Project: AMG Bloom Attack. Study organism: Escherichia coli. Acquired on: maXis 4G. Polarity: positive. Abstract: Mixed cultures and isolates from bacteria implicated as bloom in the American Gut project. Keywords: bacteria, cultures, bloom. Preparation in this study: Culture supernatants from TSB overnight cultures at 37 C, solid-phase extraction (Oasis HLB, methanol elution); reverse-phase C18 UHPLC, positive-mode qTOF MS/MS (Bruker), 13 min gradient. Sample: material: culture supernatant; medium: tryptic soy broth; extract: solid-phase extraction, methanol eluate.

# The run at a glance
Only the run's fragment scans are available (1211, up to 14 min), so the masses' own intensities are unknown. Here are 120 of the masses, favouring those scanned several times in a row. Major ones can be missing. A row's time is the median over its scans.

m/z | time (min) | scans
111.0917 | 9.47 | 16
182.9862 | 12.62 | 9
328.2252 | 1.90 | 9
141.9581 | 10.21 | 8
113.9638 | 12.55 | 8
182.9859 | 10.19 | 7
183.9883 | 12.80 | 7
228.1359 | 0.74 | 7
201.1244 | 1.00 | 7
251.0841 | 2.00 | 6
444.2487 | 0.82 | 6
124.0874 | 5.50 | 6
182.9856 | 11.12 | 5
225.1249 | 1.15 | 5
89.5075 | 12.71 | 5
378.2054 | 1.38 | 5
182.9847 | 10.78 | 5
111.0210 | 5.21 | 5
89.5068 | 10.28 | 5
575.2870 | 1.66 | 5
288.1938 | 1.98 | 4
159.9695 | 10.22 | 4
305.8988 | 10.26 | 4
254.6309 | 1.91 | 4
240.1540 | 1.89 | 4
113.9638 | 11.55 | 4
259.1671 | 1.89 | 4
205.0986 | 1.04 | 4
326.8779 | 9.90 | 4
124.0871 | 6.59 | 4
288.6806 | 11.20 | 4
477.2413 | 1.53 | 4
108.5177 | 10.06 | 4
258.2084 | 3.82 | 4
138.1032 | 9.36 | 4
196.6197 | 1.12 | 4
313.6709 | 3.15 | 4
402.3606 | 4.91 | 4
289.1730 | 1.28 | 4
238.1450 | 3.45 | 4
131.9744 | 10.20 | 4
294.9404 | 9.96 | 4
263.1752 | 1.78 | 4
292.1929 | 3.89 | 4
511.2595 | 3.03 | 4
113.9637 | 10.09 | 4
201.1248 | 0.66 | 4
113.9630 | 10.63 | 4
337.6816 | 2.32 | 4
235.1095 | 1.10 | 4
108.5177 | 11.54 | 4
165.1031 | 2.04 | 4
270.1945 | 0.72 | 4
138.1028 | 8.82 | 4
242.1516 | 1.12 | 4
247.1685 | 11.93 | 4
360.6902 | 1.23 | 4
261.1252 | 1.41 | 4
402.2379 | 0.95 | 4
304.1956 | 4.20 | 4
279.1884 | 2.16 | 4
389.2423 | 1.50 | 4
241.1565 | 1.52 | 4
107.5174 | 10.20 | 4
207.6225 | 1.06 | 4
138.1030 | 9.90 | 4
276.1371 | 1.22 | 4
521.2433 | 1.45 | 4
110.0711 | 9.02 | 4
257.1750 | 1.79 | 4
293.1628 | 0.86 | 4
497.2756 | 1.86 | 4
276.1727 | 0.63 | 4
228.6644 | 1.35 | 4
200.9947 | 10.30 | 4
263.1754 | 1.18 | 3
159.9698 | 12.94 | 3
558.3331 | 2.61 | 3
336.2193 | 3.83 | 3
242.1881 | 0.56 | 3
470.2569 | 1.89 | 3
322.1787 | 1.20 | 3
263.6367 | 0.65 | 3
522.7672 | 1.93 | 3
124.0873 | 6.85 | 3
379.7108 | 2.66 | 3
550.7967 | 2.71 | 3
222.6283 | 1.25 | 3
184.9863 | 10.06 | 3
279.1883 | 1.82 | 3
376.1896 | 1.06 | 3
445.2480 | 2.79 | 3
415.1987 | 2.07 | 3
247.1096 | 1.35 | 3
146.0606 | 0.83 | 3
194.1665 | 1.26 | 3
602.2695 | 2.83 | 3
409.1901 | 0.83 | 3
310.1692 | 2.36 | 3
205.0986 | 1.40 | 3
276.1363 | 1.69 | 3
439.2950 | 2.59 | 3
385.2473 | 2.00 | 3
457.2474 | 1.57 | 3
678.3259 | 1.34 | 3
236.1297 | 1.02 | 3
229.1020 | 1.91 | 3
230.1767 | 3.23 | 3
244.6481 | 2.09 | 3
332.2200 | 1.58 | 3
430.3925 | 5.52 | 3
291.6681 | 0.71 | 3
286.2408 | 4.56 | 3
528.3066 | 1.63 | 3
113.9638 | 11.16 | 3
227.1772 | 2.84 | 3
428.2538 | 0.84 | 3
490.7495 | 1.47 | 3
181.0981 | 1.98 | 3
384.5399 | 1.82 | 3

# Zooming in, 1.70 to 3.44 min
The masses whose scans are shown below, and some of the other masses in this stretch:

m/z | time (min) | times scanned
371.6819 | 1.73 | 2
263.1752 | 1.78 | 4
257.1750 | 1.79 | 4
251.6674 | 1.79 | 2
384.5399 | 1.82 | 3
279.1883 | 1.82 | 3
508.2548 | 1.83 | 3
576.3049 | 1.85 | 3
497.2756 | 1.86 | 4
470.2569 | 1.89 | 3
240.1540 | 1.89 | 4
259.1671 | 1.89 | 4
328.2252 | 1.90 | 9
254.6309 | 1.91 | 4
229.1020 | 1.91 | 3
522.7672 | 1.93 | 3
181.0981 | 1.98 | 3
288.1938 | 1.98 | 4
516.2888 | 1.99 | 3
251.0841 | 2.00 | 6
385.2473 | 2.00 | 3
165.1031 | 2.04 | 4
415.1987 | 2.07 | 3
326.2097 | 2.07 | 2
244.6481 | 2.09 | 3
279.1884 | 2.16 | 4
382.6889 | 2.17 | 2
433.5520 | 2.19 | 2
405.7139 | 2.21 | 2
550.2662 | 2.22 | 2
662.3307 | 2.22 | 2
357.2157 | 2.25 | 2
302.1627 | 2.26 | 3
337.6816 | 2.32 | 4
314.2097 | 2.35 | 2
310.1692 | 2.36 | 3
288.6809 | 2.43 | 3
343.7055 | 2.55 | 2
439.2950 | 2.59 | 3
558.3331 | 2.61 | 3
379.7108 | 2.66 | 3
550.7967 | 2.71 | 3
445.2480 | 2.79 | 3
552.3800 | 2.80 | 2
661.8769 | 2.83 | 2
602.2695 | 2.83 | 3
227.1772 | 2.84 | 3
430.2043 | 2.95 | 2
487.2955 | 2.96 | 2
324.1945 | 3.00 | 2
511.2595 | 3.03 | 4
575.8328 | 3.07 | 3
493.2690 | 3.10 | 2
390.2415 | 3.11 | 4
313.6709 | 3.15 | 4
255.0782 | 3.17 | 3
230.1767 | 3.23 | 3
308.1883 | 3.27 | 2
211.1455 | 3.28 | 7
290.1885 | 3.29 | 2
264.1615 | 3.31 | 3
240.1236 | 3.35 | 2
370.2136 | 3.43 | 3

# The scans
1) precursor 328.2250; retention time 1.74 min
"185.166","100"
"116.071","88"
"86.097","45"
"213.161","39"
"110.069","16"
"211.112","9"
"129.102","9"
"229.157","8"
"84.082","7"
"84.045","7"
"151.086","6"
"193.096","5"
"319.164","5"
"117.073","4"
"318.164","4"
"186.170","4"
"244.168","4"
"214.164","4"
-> C16H30N3O4+; most likely C16H29N3O4 as [M+H]+. No structure assigned. Likely class: Carboxylic acids and derivatives.
Candidates for C16H29N3O4 [M+H]+, with the chance of each: Val-Leu-Pro, CC(C)CC(NC(=O)C(N)C(C)C)C(=O)N1CCCC1C(=O)O (29%); Val-Ile-Pro, CCC(C)C(NC(=O)C(N)C(C)C)C(=O)N1CCCC1C(=O)O (14%); Ile-Val-Pro, CCC(C)C(N)C(=O)NC(C(=O)N1CCCC1C(=O)O)C(C)C (6%); Leu-Val-Pro, CC(C)CC(N)C(=O)NC(C(=O)N1CCCC1C(=O)O)C(C)C (5%); none of these (46%)
Peaks: m/z 213.161 C11H21N2O2+ loss of C5H9NO2; m/z 185.166 C10H21N2O+ loss of C6H9NO3; m/z 151.086 C8H11N2O+ loss of C8H19NO3; m/z 129.102 C6H13N2O+ loss of C10H17NO3; m/z 116.071 C5H10NO2+; m/z 86.097 C5H12N+; m/z 84.082 C5H10N+; m/z 84.045 C4H6NO+

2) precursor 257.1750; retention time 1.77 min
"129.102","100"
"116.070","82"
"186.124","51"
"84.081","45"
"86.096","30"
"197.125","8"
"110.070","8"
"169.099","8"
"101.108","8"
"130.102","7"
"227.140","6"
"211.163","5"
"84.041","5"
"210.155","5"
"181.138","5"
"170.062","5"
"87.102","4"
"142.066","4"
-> Small ions: 101.108 C5H13N2+, 86.096 C5H12N+, 84.081 C5H10N+.

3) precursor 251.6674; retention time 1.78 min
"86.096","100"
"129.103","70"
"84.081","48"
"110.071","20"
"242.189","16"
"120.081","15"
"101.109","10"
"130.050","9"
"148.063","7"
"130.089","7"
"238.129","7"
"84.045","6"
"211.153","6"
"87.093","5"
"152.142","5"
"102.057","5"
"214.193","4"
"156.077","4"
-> Unknown.

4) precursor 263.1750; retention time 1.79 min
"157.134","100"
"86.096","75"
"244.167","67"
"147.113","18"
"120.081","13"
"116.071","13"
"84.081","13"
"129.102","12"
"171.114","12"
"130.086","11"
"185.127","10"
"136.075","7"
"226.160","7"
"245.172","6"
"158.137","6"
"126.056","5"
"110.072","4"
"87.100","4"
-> Best ion formula, uncertain: C15H23N2O2+. This scan alone may not settle the call.
Peaks: m/z 185.127 C9H17N2O2+ loss of C6H6; m/z 157.134 C8H17N2O+ loss of C7H6O; m/z 147.113 C6H15N2O2+ loss of C9H8; m/z 136.075 C8H10NO+ loss of C7H13NO; m/z 130.086 C6H12NO2+ loss of C9H11N; m/z 129.102 C6H13N2O+ loss of C9H10O; m/z 126.056 C6H8NO2+ loss of C9H15N; m/z 120.081 C8H10N+ loss of C7H13NO2; m/z 116.071 C5H10NO2+ loss of C10H13N; m/z 86.096 C5H12N+ loss of C10H11NO2; m/z 84.081 C5H10N+ loss of C10H13NO2

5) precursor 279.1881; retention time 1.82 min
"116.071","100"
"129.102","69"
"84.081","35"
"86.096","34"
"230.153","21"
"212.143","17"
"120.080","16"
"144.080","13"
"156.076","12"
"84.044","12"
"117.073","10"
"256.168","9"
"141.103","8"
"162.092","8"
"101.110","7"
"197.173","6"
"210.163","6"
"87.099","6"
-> Small ions: 86.096 C5H12N+, 84.081 C5H10N+.

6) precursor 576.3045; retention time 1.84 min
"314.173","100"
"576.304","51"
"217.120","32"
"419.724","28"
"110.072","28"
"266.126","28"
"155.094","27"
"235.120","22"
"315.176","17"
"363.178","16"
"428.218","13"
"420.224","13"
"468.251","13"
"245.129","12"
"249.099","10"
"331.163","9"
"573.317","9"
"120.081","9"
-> Small ions: 120.081 C8H10N+.

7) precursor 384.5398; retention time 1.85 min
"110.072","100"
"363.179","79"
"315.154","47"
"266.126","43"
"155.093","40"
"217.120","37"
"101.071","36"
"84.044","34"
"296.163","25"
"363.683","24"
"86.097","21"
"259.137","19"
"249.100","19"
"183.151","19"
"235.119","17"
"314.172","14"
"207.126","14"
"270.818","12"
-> Small ions: 101.071 C4H9N2O+, 86.097 C5H12N+.

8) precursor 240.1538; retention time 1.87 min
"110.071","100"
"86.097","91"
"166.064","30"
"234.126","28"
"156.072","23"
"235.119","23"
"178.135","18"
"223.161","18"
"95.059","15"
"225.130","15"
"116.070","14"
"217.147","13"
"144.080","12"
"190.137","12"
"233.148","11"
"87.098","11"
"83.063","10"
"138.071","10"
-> Small ions: 116.070 C5H10NO2+, 86.097 C5H12N+.

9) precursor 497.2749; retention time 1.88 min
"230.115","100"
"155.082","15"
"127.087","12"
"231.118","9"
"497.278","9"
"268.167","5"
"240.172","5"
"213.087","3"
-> [M+H]+ of C22H36N6O7; a weak lead is CCC(C)C(NC(=O)C1CCCN1C(=O)CN)C(=O)N1CCCC1C(=O)NC(CC(N)=O)C(=O)O or something close to it. Likely class: Polypeptides.
Peaks: m/z 155.082 C7H11N2O2+; m/z 127.087 C6H11N2O+

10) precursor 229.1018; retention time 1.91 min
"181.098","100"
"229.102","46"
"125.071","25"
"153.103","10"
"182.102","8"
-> [M+H]+ of C10H16N2O2S; a weak lead is cyclo(methionylpropyl), CSCCC1NC(=O)C2CCCN2C1=O or something close to it.
Peaks: m/z 229.102 precursor; m/z 181.098 C9H13N2O2+ loss of CH4S; m/z 153.103 C8H13N2O+ loss of C2H4OS; m/z 125.071 C6H9N2O+ loss of C4H8OS

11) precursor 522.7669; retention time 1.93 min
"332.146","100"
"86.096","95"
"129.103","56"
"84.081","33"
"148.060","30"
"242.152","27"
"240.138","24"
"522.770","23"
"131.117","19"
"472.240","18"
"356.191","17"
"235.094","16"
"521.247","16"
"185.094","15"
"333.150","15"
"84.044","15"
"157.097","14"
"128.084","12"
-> Small ions: 129.103 C6H13N2O+, 86.096 C5H12N+, 84.081 C5H10N+, 84.044 C4H6NO+.

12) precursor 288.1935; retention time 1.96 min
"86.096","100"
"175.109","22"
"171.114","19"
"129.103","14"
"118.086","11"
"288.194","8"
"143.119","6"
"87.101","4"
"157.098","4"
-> [M+H]+ of C13H25N3O4; a weak lead is Ile-Gly-Val, CCC(C)C(N)C(=O)NCC(=O)NC(C(=O)O)C(C)C or something close to it. Likely class: Polypeptides.
Peaks: m/z 288.194 precursor; m/z 171.114 C8H15N2O2+ loss of C5H11NO2; m/z 129.103 C6H13N2O+ loss of C7H13NO3; m/z 118.086 C5H12NO2+ loss of C8H14N2O2; m/z 86.096 C5H12N+

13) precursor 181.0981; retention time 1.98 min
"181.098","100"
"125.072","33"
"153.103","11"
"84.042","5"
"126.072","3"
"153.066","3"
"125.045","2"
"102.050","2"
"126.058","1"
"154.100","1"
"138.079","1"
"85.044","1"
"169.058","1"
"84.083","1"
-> Best ion formula, uncertain: C9H13N2O2+. This scan alone may not settle the call.
Peaks: m/z 181.098 precursor; m/z 153.103 C8H13N2O+ loss of CO; m/z 153.066 C7H9N2O2+ loss of C2H4; m/z 125.072 C6H9N2O+ loss of C3H4O

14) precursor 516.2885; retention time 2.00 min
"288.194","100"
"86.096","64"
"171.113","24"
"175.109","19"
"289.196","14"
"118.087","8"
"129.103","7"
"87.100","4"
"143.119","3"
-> Small ions: 118.087 C5H12NO2+, 86.096 C5H12N+.

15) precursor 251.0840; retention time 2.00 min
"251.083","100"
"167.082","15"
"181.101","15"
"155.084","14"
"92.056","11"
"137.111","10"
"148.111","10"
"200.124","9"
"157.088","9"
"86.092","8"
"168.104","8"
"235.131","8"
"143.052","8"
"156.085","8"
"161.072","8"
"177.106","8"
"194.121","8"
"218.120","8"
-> Ion formula C10H16N2NaO2S+; adduct and structure open. This ion alone may not settle the call.

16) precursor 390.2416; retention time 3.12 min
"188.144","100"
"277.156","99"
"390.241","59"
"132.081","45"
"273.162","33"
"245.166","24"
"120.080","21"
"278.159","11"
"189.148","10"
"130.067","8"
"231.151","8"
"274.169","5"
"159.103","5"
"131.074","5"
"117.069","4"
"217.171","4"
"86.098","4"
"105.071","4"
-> Best ion formula, uncertain: C21H32N3O4+.
Peaks: m/z 390.241 precursor; m/z 245.166 C15H21N2O+ loss of C6H11NO3; m/z 188.144 C13H18N+; m/z 159.103 C8H15O3+; m/z 132.081 C9H10N+; m/z 120.080 C8H10N+; m/z 117.069 C9H9+

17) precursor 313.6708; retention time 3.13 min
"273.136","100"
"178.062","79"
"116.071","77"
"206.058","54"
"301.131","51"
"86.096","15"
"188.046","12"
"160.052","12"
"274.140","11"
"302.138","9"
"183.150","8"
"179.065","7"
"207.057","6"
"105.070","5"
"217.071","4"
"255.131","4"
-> Small ions: 105.070 C8H9+, 86.096 C5H12N+.

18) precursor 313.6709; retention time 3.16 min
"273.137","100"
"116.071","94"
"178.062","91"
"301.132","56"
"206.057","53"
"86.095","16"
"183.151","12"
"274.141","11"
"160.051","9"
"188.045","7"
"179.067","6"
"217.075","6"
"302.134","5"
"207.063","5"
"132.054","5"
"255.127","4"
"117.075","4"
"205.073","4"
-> Small ions: 86.095 C5H12N+.

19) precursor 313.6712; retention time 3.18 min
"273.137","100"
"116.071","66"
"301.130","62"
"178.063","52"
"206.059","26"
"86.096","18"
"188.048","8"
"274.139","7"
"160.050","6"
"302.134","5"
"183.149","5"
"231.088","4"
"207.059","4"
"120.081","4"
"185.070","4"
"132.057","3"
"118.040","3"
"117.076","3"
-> Small ions: 86.096 C5H12N+.

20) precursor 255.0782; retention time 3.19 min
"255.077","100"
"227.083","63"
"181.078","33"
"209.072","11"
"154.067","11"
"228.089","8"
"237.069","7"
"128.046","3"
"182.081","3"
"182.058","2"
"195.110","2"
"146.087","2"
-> Ion formula C14H11N2O3+; adduct and structure open. This scan alone may not settle the call.

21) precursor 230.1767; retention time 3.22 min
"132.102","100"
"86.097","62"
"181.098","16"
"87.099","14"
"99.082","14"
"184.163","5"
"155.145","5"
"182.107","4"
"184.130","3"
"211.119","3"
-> C12H24NO3+; most likely C12H23NO3 as [M+H]+. No structure assigned. Likely class: Carboxylic acids and derivatives. This scan alone may not settle the call.
Peaks: m/z 132.102 C6H14NO2+ loss of C6H10O; m/z 99.082 C6H11O+ loss of C6H13NO2; m/z 86.097 C5H12N+ loss of C7H12O3

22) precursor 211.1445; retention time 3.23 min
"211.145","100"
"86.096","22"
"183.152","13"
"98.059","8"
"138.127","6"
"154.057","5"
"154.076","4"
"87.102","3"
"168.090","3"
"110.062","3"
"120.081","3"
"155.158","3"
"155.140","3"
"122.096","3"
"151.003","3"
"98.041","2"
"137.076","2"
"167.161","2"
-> [M+H]+ of C11H18N2O2; a weak lead is Cyclo(proline-leucine), CC(C)CC1NC(=O)C2CCCN2C1=O or something close to it. Likely class: Carboxylic acids and derivatives.
Candidates for C11H18N2O2 [M+H]+, with the chance of each: Cyclo(proline-leucine), CC(C)CC1NC(=O)C2CCCN2C1=O (34%); none of these (66%)
Peaks: m/z 211.145 precursor; m/z 138.127 C9H16N+ loss of C2H3NO2; m/z 122.096 C8H12N+ loss of C3H7NO2; m/z 120.081 C8H10N+ loss of C3H9NO2; m/z 98.059 C5H8NO+ loss of C6H11NO; m/z 86.096 C5H12N+ loss of C6H7NO2

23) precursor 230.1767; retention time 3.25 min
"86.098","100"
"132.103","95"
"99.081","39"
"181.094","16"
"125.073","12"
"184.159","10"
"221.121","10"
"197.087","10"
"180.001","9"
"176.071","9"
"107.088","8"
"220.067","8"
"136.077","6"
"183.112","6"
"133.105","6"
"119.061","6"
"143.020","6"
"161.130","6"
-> Ion formula C12H24NO3+; adduct and structure open. This scan alone may not settle the call. Some main peaks are unassigned, so the spectrum may be mixed.

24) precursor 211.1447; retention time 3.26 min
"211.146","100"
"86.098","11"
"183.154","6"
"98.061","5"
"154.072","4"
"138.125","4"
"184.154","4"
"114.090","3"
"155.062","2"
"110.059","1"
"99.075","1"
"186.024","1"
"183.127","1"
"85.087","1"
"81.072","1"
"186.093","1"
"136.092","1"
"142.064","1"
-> Small ions: 98.061 C5H8NO+, 86.098 C5H12N+.

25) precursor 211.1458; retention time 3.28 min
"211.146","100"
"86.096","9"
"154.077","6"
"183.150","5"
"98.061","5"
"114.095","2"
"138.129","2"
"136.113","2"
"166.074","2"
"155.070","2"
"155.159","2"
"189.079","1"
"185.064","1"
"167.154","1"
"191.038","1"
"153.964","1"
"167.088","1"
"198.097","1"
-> [M+H]+ of C11H18N2O2; a weak lead is Cyclo(proline-leucine), CC(C)CC1NC(=O)C2CCCN2C1=O or something close to it. Likely class: Carboxylic acids and derivatives.
Peaks: m/z 211.146 precursor; m/z 183.150 C10H19N2O+ loss of CO; m/z 167.154 C10H19N2+ loss of CO2; m/z 138.129 C9H16N+ loss of C2H3NO2; m/z 136.113 C9H14N+ loss of C2H5NO2; m/z 98.061 C5H8NO+ loss of C6H11NO; m/z 86.096 C5H12N+ loss of C6H7NO2

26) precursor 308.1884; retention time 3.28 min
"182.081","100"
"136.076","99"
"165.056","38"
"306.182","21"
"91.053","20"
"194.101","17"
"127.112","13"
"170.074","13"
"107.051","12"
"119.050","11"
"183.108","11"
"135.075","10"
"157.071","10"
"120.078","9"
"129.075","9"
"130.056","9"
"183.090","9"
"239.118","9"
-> C17H26NO4+; most likely C17H25NO4 as [M+H]+. No structure assigned. Likely class: Carboxylic acids and derivatives.
Candidates for C17H25NO4 [M+H]+, with the chance of each: Tyr-C8:0, CCCCCCCC(=O)NC(Cc1ccc(O)cc1)C(=O)O (31%); none of these (69%)
Peaks: m/z 182.081 C9H12NO3+ loss of C8H14O; m/z 165.056 C9H9O3+ loss of C8H17NO; m/z 136.076 C8H10NO+ loss of C9H16O3; m/z 127.112 C8H15O+ loss of C9H11NO3; m/z 119.050 C8H7O+ loss of C9H19NO3; m/z 91.053 C7H7+

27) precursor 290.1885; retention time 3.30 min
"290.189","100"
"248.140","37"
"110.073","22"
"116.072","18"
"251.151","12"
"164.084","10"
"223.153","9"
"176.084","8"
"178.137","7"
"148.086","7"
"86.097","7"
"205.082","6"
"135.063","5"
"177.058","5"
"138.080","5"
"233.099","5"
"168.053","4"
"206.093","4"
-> Neutral losses: C3H6 to 248.140. Small ions: 86.097 C5H12N+.

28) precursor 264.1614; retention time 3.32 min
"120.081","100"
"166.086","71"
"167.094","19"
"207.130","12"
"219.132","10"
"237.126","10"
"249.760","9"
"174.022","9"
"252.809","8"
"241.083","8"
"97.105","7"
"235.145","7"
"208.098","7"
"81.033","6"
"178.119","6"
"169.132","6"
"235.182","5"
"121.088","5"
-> [M+H]+ of C15H21NO3; a weak lead is Phe-C6:0, CCCCCC(=O)NC(Cc1ccccc1)C(=O)O or something close to it. Likely class: Carboxylic acids and derivatives.
Candidates for C15H21NO3 [M+H]+, with the chance of each: Phe-C6:0, CCCCCC(=O)NC(Cc1ccccc1)C(=O)O (43%); 2-(4-methylpentanoylamino)-3-phenylpropanoic acid, CC(C)CCC(=O)NC(Cc1ccccc1)C(=O)O (10%); none of these (47%)
Peaks: m/z 208.098 C11H14NO3+ loss of C4H8; m/z 166.086 C9H12NO2+ loss of C6H10O; m/z 120.081 C8H10N+ loss of C7H12O3; m/z 81.033 C5H5O+ loss of C10H17NO2

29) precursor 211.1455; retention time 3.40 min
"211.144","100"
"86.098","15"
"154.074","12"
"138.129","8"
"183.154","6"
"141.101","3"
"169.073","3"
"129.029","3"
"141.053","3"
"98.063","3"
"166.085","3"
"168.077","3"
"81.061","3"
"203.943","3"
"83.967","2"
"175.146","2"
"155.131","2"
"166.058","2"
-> Best ion formula, uncertain: C11H19N2O2+.

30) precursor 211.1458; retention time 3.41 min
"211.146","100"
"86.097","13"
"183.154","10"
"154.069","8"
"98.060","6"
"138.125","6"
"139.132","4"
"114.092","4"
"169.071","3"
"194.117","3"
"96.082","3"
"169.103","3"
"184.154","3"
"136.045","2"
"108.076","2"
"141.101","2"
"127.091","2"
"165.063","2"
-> [M+H]+ of C11H18N2O2; a weak lead is Cyclo(proline-leucine), CC(C)CC1NC(=O)C2CCCN2C1=O or something close to it.

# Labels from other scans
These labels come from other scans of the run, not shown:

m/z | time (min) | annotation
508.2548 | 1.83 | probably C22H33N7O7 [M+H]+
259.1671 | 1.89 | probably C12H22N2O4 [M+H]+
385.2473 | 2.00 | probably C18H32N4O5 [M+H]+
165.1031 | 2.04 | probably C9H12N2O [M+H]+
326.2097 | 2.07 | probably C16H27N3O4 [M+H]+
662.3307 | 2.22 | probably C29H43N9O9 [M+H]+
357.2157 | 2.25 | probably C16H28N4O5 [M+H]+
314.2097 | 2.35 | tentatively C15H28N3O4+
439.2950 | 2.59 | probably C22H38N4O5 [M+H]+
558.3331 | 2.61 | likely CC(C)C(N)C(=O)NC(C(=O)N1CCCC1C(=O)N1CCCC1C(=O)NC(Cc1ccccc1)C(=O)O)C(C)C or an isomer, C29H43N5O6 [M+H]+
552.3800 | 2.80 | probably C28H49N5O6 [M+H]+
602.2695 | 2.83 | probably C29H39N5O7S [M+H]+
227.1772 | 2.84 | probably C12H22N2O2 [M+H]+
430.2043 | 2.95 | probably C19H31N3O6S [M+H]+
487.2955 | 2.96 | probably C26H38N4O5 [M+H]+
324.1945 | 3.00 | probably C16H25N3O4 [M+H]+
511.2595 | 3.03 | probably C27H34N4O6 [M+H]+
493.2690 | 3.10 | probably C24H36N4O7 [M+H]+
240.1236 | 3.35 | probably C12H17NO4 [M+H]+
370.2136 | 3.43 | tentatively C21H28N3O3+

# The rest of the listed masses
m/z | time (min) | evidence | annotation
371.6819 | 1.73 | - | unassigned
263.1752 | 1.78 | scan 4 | tentatively C15H23N2O2+
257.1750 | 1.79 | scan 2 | unassigned
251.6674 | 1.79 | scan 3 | unassigned
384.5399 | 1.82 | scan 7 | unassigned
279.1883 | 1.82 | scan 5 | unassigned
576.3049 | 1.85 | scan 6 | unassigned
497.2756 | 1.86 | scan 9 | tentatively CCC(C)C(NC(=O)C1CCCN1C(=O)CN)C(=O)N1CCCC1C(=O)NC(CC(N)=O)C(=O)O or an isomer, C22H36N6O7 [M+H]+
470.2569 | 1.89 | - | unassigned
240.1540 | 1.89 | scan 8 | unassigned
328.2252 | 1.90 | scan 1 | probably C16H29N3O4 [M+H]+
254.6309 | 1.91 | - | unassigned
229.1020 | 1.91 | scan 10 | tentatively cyclo(methionylpropyl) or an isomer, C10H16N2O2S [M+H]+
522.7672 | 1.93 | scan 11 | unassigned
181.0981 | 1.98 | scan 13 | tentatively C9H13N2O2+
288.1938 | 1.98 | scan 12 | tentatively Ile-Gly-Val or an isomer, C13H25N3O4 [M+H]+
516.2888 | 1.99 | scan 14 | unassigned
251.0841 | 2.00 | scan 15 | probably C10H16N2NaO2S+
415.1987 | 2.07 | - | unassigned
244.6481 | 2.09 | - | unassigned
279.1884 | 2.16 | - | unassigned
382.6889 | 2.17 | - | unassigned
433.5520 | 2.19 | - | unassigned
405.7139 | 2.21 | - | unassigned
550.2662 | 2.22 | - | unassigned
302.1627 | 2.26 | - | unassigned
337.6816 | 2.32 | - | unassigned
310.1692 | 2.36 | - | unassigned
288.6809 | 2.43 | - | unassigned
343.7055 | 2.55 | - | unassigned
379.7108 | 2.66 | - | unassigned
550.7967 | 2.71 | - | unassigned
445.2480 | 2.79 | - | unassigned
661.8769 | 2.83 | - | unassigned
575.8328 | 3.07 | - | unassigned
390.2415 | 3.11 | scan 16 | tentatively C21H32N3O4+
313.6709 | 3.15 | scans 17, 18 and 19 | unassigned
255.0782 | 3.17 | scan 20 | probably C14H11N2O3+
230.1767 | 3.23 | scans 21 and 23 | probably C12H23NO3 [M+H]+
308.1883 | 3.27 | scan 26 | probably C17H25NO4 [M+H]+
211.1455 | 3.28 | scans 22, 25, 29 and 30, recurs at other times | tentatively Cyclo(proline-leucine) or an isomer, C11H18N2O2 [M+H]+ (perhaps background, or a peak's tail)
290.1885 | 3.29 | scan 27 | unassigned
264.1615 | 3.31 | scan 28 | tentatively Phe-C6:0 or an isomer, C15H21NO3 [M+H]+